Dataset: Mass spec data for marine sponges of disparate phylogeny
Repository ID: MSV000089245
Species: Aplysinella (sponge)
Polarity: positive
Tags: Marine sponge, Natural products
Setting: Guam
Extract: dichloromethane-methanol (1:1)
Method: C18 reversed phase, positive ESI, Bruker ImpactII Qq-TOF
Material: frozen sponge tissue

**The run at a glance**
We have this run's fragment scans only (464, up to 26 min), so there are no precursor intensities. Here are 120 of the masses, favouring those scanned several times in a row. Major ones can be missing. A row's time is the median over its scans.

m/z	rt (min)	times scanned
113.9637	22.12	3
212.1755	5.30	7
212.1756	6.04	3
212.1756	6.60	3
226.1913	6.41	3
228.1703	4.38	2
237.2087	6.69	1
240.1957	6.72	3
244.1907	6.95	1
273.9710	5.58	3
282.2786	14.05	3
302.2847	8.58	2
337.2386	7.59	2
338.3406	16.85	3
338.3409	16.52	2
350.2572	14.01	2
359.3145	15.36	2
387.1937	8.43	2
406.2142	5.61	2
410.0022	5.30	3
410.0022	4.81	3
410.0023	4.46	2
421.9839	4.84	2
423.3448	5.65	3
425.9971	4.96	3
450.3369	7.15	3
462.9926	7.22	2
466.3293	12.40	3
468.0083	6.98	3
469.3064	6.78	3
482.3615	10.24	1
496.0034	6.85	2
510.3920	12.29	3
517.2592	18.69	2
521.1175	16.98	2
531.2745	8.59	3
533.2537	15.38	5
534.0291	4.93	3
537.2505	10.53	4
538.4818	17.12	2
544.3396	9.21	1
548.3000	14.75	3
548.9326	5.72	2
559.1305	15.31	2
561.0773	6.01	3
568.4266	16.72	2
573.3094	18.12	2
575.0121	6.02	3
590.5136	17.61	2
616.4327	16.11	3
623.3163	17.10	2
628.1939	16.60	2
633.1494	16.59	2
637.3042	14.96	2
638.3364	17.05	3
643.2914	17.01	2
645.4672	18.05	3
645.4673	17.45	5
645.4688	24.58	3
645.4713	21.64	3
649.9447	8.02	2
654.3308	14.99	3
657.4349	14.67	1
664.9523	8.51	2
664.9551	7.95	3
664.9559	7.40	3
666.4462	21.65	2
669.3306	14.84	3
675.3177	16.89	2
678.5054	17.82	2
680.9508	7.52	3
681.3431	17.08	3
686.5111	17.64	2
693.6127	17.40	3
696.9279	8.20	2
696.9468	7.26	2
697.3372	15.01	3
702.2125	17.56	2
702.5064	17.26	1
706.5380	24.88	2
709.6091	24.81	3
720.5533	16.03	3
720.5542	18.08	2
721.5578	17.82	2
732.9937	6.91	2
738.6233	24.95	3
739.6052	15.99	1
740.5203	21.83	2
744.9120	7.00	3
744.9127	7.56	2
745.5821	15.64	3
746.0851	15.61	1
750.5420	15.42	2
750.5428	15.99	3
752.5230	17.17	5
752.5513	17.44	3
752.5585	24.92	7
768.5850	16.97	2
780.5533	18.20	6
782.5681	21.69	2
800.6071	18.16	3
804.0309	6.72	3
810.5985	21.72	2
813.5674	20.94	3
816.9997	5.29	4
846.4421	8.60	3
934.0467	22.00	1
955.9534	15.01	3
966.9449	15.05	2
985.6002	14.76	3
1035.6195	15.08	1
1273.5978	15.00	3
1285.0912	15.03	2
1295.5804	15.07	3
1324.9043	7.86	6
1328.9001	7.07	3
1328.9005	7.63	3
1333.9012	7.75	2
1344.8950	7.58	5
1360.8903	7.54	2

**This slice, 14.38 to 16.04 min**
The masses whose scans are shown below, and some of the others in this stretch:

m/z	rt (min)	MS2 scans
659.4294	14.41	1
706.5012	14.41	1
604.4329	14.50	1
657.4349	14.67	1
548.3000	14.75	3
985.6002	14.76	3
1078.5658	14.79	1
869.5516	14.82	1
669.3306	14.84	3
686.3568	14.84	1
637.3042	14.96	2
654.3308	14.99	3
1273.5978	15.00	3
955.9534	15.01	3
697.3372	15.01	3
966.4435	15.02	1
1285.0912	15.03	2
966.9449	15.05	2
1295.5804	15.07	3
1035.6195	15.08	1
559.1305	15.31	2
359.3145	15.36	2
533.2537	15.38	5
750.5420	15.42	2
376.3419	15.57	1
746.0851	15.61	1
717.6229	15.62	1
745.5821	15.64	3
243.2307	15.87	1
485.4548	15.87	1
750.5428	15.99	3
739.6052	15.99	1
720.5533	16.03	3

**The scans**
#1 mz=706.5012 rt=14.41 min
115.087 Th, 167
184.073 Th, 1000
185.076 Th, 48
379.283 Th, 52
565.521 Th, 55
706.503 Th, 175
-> Probably PS O-31:1, C37H72NO9P, as [M+H]+. Confidence 0.74.
Peaks:
  184.073 = C5H15NO4P+
  379.283 = C23H39O4+
  565.521 = C36H69O4+
  706.503 = precursor

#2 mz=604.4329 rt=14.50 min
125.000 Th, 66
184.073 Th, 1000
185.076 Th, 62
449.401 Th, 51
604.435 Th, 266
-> Probably PC O-24:2, C32H62NO7P, as [M+H]+. Confidence 0.82.
Peaks:
  125.000 = C2H6O4P+
  184.073 = C5H15NO4P+
  449.401 = C29H53O3+
  604.435 = precursor

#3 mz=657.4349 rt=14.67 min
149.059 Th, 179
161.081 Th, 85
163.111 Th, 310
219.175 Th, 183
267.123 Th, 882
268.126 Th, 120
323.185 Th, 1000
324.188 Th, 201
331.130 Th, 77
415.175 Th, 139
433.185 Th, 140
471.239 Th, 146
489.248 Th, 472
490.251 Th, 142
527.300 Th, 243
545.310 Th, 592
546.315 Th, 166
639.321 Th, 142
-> Tentatively CC(C)(C)c1cc(CCC(=O)OCC(CO)(CO)COC(=O)CCc2cc(C(C)(C)C)c(O)c(C(C)(C)C)c2)cc(C(C)(C)C)c1O (C39H60O8, [M+H]+). Confidence 0.58.
Peaks:
  149.059 = C9H9O2+
  161.081 = C7H13O4+
  163.111 = C11H15O+
  219.175 = C15H23O+
  267.123 = C14H19O5+
  323.185 = C18H27O5+
  415.175 = C23H27O7+
  433.185 = C23H29O8+
  471.239 = C27H35O7+
  489.248 = C27H37O8+
  527.300 = C31H43O7+
  545.310 = C31H45O8+
Possible structures for C39H60O8 [M+H]+ (probability):
  CC(C)(C)c1cc(CCC(=O)OCC(CO)(CO)COC(=O)CCc2cc(C(C)(C)C)c(O)c(C(C)(C)C)c2)cc(C(C)(C)C)c1O, p=58%
  CC(C)(C)c1cc(CCC(=O)OCC(C)(COC(=O)CCc2cc(C(C)(C)C)c(O)c(C(C)(C)C)c2)C(O)O)cc(C(C)(C)C)c1O, p=4%
  something else, p=38%

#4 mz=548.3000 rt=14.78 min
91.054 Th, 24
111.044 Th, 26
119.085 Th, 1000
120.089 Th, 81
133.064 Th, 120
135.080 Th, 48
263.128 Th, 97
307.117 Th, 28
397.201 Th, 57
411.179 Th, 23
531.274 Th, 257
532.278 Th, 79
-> Ion C33H42NO6+, likely [M+NH4]+ of C33H38O6; structure open. This scan alone may not settle the call. Confidence 0.84.
Peaks:
  119.085 = C9H11+
  133.064 = C9H9O+
  135.080 = C9H11O+
  263.128 = C15H19O4+
  397.201 = C24H29O5+
  531.274 = C33H39O6+ (NH3 lost)

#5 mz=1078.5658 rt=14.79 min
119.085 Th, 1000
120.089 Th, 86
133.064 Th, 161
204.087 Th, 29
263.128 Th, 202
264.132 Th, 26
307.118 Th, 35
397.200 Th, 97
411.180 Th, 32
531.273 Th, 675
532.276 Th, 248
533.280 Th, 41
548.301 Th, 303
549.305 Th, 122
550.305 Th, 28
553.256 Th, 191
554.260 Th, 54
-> Appears at about the same time as scan 4, and together they fit one molecule, C33H38O6, as [M+NH4]+ there and [2M+NH4]+ here. That would make the ion C66H80NO12+.

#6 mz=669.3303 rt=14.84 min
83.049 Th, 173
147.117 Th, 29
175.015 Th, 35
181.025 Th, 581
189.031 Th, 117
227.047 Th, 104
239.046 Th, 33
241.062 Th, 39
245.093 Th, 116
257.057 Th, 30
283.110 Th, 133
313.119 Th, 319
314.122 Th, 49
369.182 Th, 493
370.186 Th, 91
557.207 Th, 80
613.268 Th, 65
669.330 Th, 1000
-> Tentative composition C34H55O9P2+. Confidence 0.57.
Peaks:
  83.049 = C5H7O+
  147.117 = C11H15+
  175.015 = C6H8O4P+
  181.025 = C5H10O5P+
  189.031 = C7H10O4P+
  227.047 = C10H12O4P+
  241.062 = C11H14O4P+
  245.093 = C11H18O4P+
  257.057 = C11H14O5P+
  313.119 = C15H22O5P+
  369.182 = C19H30O5P+
  557.207 = C26H39O9P2+
  613.268 = C30H47O9P2+ (C4H8 lost)
  669.330 = precursor

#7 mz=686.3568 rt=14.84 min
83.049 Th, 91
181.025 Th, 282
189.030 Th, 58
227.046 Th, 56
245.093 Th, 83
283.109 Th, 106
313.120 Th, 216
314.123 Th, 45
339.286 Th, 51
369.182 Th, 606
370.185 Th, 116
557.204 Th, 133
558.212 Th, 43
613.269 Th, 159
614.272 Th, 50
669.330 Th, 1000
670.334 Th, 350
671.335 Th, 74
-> Ion C34H58NO9P2+, likely [M+NH4]+ of C34H54O9P2; structure open. Confidence 0.80.
Peaks:
  83.049 = C5H7O+
  181.025 = C5H10O5P+
  189.030 = C7H10O4P+
  227.046 = C10H12O4P+
  245.093 = C11H18O4P+
  283.109 = C14H20O4P+
  557.204 = C26H39O9P2+
  613.269 = C30H47O9P2+ (C4H11N lost)
  669.330 = C34H55O9P2+ (NH3 lost)

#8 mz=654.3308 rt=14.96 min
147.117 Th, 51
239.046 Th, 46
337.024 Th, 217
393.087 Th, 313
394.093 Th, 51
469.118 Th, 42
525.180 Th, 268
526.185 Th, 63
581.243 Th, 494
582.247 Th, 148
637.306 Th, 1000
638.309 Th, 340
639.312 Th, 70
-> Tentative composition C33H54NO8P2+. This spectrum alone may not be enough to confirm it. Confidence 0.60.
Peaks:
  147.117 = C11H15+
  393.087 = C15H23O8P2+
  469.118 = C21H27O8P2+
  525.180 = C25H35O8P2+
  581.243 = C29H43O8P2+ (C4H11N lost)
  637.306 = C33H51O8P2+ (NH3 lost)
Possible structures for C33H50O8P2 [M+NH4]+ (probability):
  CC(C)(C)c1ccc(OP2(=O)OCC3(CO2)COP(=O)(Oc2ccc(C(C)(C)C)cc2C(C)(C)C)OC3)c(C(C)(C)C)c1, p=30%
  something else, p=70%

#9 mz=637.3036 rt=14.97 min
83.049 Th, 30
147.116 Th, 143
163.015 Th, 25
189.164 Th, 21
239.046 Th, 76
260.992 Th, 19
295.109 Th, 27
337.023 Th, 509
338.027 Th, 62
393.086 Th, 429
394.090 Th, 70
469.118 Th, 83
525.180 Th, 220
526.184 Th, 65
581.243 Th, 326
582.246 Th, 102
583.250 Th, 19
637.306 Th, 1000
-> Tentative composition C33H51O8P2+. Confidence 0.58.
Peaks:
  83.049 = C5H7O+
  147.116 = C11H15+
  163.015 = C5H8O4P+
  189.164 = C14H21+
  393.086 = C15H23O8P2+
  469.118 = C21H27O8P2+
  525.180 = C25H35O8P2+
  581.243 = C29H43O8P2+ (C4H8 lost)
  637.306 = precursor

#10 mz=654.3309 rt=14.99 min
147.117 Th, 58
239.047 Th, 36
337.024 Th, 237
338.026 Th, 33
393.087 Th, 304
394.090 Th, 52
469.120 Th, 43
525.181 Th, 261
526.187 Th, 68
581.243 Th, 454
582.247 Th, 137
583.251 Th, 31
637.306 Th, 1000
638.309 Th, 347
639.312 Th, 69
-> Tentative composition C33H54NO8P2+. This spectrum alone may not be enough to confirm it. Confidence 0.58.
Peaks:
  147.117 = C11H15+
  393.087 = C15H23O8P2+
  469.120 = C21H27O8P2+
  525.181 = C25H35O8P2+
  581.243 = C29H43O8P2+ (C4H11N lost)
  637.306 = C33H51O8P2+ (NH3 lost)
Possible structures for C33H50O8P2 [M+NH4]+ (probability):
  CC(C)(C)c1ccc(OP2(=O)OCC3(CO2)COP(=O)(Oc2ccc(C(C)(C)C)cc2C(C)(C)C)OC3)c(C(C)(C)C)c1, p=30%
  something else, p=70%

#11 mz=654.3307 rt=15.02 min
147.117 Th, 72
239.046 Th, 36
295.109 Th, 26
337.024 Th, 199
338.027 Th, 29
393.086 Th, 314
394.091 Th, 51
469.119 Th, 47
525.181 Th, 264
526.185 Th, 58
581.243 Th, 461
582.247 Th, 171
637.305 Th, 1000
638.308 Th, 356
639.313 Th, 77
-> Tentative composition C33H54NO8P2+. This spectrum alone may not be enough to confirm it. Confidence 0.61.
Peaks:
  147.117 = C11H15+
  393.086 = C15H23O8P2+
  469.119 = C21H27O8P2+
  525.181 = C25H35O8P2+
  581.243 = C29H43O8P2+ (C4H11N lost)
  637.305 = C33H51O8P2+ (NH3 lost)
Possible structures for C33H50O8P2 [M+NH4]+ (probability):
  CC(C)(C)c1ccc(OP2(=O)OCC3(CO2)COP(=O)(Oc2ccc(C(C)(C)C)cc2C(C)(C)C)OC3)c(C(C)(C)C)c1, p=30%
  something else, p=70%

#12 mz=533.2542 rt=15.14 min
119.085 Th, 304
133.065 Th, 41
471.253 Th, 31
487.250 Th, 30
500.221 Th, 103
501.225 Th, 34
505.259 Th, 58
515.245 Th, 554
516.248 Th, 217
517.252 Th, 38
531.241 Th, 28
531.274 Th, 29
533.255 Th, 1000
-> Ion C33H33N4O3+, likely [M+H]+ of C33H32N4O3; structure open. Confidence 0.79.
Peaks:
  119.085 = C9H11+
  133.065 = C9H9O+
  471.253 = C32H31N4+ (CH2O3 lost)
  487.250 = C32H31N4O+ (CH2O2 lost)
  505.259 = C32H33N4O2+ (CO lost)
  515.245 = C33H31N4O2+ (H2O lost)
  533.255 = precursor

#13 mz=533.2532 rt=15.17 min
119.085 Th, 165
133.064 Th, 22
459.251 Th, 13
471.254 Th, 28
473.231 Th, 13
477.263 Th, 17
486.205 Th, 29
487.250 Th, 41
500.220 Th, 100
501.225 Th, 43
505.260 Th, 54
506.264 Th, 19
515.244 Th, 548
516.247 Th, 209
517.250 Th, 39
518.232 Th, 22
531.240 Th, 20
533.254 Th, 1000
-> Tentative composition C33H33N4O3+. Confidence 0.60.
Peaks:
  119.085 = C9H11+
  133.064 = C9H9O+
  471.254 = C32H31N4+ (CH2O3 lost)
  487.250 = C32H31N4O+ (CH2O2 lost)
  505.260 = C32H33N4O2+ (CO lost)
  515.244 = C33H31N4O2+ (H2O lost)
  533.254 = precursor

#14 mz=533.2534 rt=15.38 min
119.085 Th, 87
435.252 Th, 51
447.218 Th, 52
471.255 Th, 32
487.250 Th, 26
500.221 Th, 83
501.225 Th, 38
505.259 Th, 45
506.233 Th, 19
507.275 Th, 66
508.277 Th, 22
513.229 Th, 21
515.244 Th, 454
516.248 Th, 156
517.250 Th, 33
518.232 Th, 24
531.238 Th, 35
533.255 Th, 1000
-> Formula candidates: C32H37O7+, score 0.73; C24H41N2O9S+, score 0.09. Under C32H37O7+: peaks explained: 515.244 C32H35O6+, 505.259 C31H37O6+, 487.250 C31H35O5+, 471.255 C31H35O4+, 447.218 C28H31O5+, 435.252 C28H35O4+, 119.085 C9H11+. Precursor loses H2O to 515.244.

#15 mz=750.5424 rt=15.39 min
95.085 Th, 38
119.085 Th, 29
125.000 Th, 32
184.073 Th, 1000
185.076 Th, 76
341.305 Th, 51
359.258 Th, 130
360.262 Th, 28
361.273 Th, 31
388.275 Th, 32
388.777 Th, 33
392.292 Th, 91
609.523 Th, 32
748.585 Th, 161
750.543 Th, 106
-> Tentative composition C43H77NO7P+. Confidence 0.82. Class: Glycerophospholipids.
Peaks:
  184.073 = C5H15NO4P+
  341.305 = C21H41O3+
  359.258 = C23H35O3+
  750.543 = precursor

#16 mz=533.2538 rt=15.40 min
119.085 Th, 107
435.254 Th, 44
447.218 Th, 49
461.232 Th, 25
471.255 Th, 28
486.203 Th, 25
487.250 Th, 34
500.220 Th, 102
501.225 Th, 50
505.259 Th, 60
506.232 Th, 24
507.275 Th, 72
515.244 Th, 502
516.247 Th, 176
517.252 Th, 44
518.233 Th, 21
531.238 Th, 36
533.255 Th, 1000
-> Formula candidates: C32H37O7+, score 0.78; C25H42O10P+, score 0.09. Under C32H37O7+: assigned product ions: 515.244 C32H35O6+, 505.259 C31H37O6+, 487.250 C31H35O5+, 471.255 C31H35O4+, 461.232 C29H33O5+, 447.218 C28H31O5+, 435.254 C28H35O4+, 119.085 C9H11+. Precursor loses H2O to 515.244, CO to 505.259.

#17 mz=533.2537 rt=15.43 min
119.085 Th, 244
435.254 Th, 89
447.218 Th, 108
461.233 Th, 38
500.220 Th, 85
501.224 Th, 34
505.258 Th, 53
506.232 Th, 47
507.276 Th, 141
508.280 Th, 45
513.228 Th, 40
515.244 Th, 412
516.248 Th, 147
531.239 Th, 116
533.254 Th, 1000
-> Formula candidates: C32H37O7+, score 0.81. Under C32H37O7+: peaks explained: 515.244 C32H35O6+, 505.258 C31H37O6+, 461.233 C29H33O5+, 447.218 C28H31O5+, 435.254 C28H35O4+, 119.085 C9H11+. Precursor loses H2O to 515.244, CO to 505.258.

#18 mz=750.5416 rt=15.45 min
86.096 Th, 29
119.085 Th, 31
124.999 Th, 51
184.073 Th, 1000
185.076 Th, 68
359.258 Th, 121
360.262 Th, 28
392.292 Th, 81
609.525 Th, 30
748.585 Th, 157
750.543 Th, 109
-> Tentative composition C43H77NO7P+. Confidence 0.82.
Peaks:
  124.999 = C2H6O4P+
  184.073 = C5H15NO4P+
  359.258 = C23H35O3+
  750.543 = precursor

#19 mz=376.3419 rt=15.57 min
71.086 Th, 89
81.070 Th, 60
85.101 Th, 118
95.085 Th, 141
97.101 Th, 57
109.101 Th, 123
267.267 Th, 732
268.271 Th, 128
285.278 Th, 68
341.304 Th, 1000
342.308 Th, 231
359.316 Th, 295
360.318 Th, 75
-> Probably MG 18:0, C21H42O4, as [M+NH4]+. Confidence 0.75.
Peaks:
  71.086 = C5H11+
  81.070 = C6H9+
  85.101 = C6H13+
  95.085 = C7H11+
  97.101 = C7H13+
  109.101 = C8H13+
  267.267 = C18H35O+
  285.278 = C18H37O2+ (C3H9NO2 lost)
  341.304 = C21H41O3+ (H2O + NH3 lost)
  359.316 = C21H43O4+ (NH3 lost)

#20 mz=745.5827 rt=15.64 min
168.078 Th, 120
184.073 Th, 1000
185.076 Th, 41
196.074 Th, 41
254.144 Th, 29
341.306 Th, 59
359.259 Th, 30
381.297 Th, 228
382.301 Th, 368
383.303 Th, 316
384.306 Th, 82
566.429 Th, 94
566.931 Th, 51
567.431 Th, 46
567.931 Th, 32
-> Formula candidates: C41H82N2O7P+, score 0.21.

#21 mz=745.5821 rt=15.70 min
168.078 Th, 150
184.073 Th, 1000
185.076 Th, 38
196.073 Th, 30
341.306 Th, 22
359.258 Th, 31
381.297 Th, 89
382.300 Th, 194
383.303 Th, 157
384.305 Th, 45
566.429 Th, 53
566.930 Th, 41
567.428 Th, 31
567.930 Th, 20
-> Formula candidates: C41H82N2O7P+, score 0.17.

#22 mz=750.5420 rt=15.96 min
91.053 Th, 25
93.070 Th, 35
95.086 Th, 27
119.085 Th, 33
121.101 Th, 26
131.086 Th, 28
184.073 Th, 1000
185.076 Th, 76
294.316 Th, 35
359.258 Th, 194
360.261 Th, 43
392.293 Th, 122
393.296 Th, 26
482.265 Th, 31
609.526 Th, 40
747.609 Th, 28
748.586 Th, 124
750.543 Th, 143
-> Tentative composition C43H77NO7P+. Confidence 0.82. Class: Glycerophospholipids.
Peaks:
  184.073 = C5H15NO4P+
  359.258 = C23H35O3+
  609.526 = C41H69O3+
  750.543 = precursor

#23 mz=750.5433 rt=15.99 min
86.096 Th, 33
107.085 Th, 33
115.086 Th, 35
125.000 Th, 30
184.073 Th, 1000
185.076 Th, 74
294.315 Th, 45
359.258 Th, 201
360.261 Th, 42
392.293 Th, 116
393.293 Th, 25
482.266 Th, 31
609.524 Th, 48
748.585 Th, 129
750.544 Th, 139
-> Tentative composition C43H77NO7P+. Confidence 0.82.
Peaks:
  184.073 = C5H15NO4P+
  294.315 = C20H40N+
  359.258 = C23H35O3+
  609.524 = C41H69O3+
  750.544 = precursor

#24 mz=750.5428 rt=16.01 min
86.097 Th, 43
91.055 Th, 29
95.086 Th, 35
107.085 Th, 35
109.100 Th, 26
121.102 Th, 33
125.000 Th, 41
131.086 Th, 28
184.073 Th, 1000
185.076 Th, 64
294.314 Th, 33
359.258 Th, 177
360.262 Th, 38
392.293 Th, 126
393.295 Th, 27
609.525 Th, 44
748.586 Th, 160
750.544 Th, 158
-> Tentative composition C43H77NO7P+. Confidence 0.82.
Peaks:
  86.097 = C5H12N+
  125.000 = C2H6O4P+
  184.073 = C5H15NO4P+
  359.258 = C23H35O3+
  609.525 = C41H69O3+
  750.544 = precursor

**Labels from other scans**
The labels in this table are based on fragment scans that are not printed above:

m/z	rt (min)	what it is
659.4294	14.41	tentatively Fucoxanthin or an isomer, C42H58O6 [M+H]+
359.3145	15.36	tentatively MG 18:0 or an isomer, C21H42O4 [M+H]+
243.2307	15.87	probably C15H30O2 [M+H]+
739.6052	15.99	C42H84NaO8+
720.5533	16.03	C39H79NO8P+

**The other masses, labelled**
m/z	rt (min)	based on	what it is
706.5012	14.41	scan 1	likely PS O-31:1, C37H72NO9P [M+H]+
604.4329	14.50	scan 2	likely PC O-24:2, C32H62NO7P [M+H]+
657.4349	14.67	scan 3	tentatively CC(C)(C)c1cc(CCC(=O)OCC(CO)(CO)COC(=O)CCc2cc(C(C)(C)C)c(O)c(C(C)(C)C)c2)cc(C(C)(C)C)c1O, C39H60O8 [M+H]+, usually a lab contaminant
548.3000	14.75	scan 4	probably C33H38O6 [M+NH4]+
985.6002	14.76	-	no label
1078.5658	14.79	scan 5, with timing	probably [2M+NH4]+ of the molecule that gives 548.3000 (C33H38O6)
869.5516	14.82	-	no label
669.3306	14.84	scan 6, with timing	probably [M+H]+ of the molecule that gives 686.3568 (C34H54O9P2)
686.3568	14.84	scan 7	probably C34H54O9P2 [M+NH4]+
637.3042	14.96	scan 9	tentatively C33H51O8P2+
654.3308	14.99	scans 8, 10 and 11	tentatively C33H54NO8P2+
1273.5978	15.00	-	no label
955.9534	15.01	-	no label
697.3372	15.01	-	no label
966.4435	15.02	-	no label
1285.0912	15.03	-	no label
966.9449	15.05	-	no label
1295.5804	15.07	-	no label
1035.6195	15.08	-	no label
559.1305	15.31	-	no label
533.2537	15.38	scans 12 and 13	probably C33H32N4O3 [M+H]+
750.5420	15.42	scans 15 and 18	tentatively C43H77NO7P+
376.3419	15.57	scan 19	likely MG 18:0, C21H42O4 [M+NH4]+
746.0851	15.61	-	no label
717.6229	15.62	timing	probably [2M+H]+ of the molecule that gives 376.3419 (likely MG 18:0)
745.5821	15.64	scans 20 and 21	no label
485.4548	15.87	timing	probably [2M+H]+ of the molecule that gives 243.2307 (C15H30O2)
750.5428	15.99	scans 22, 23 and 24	tentatively C43H77NO7P+

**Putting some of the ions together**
- At 14.75 min, 2 masses probably come from one molecule, C33H38O6: 548.3000 [M+NH4]+ and 1078.5658 [2M+NH4]+.
- At 14.84 min, 2 masses probably come from one molecule, C34H54O9P2: 686.3568 [M+NH4]+ and 669.3306 [M+H]+.
- At 15.57 min, 2 masses probably come from one molecule, likely MG 18:0 (C21H42O4): 376.3419 [M+NH4]+ and 717.6229 [2M+H]+.
- At 15.87 min, 2 masses probably come from one molecule, C15H30O2: 243.2307 [M+H]+ and 485.4548 [2M+H]+.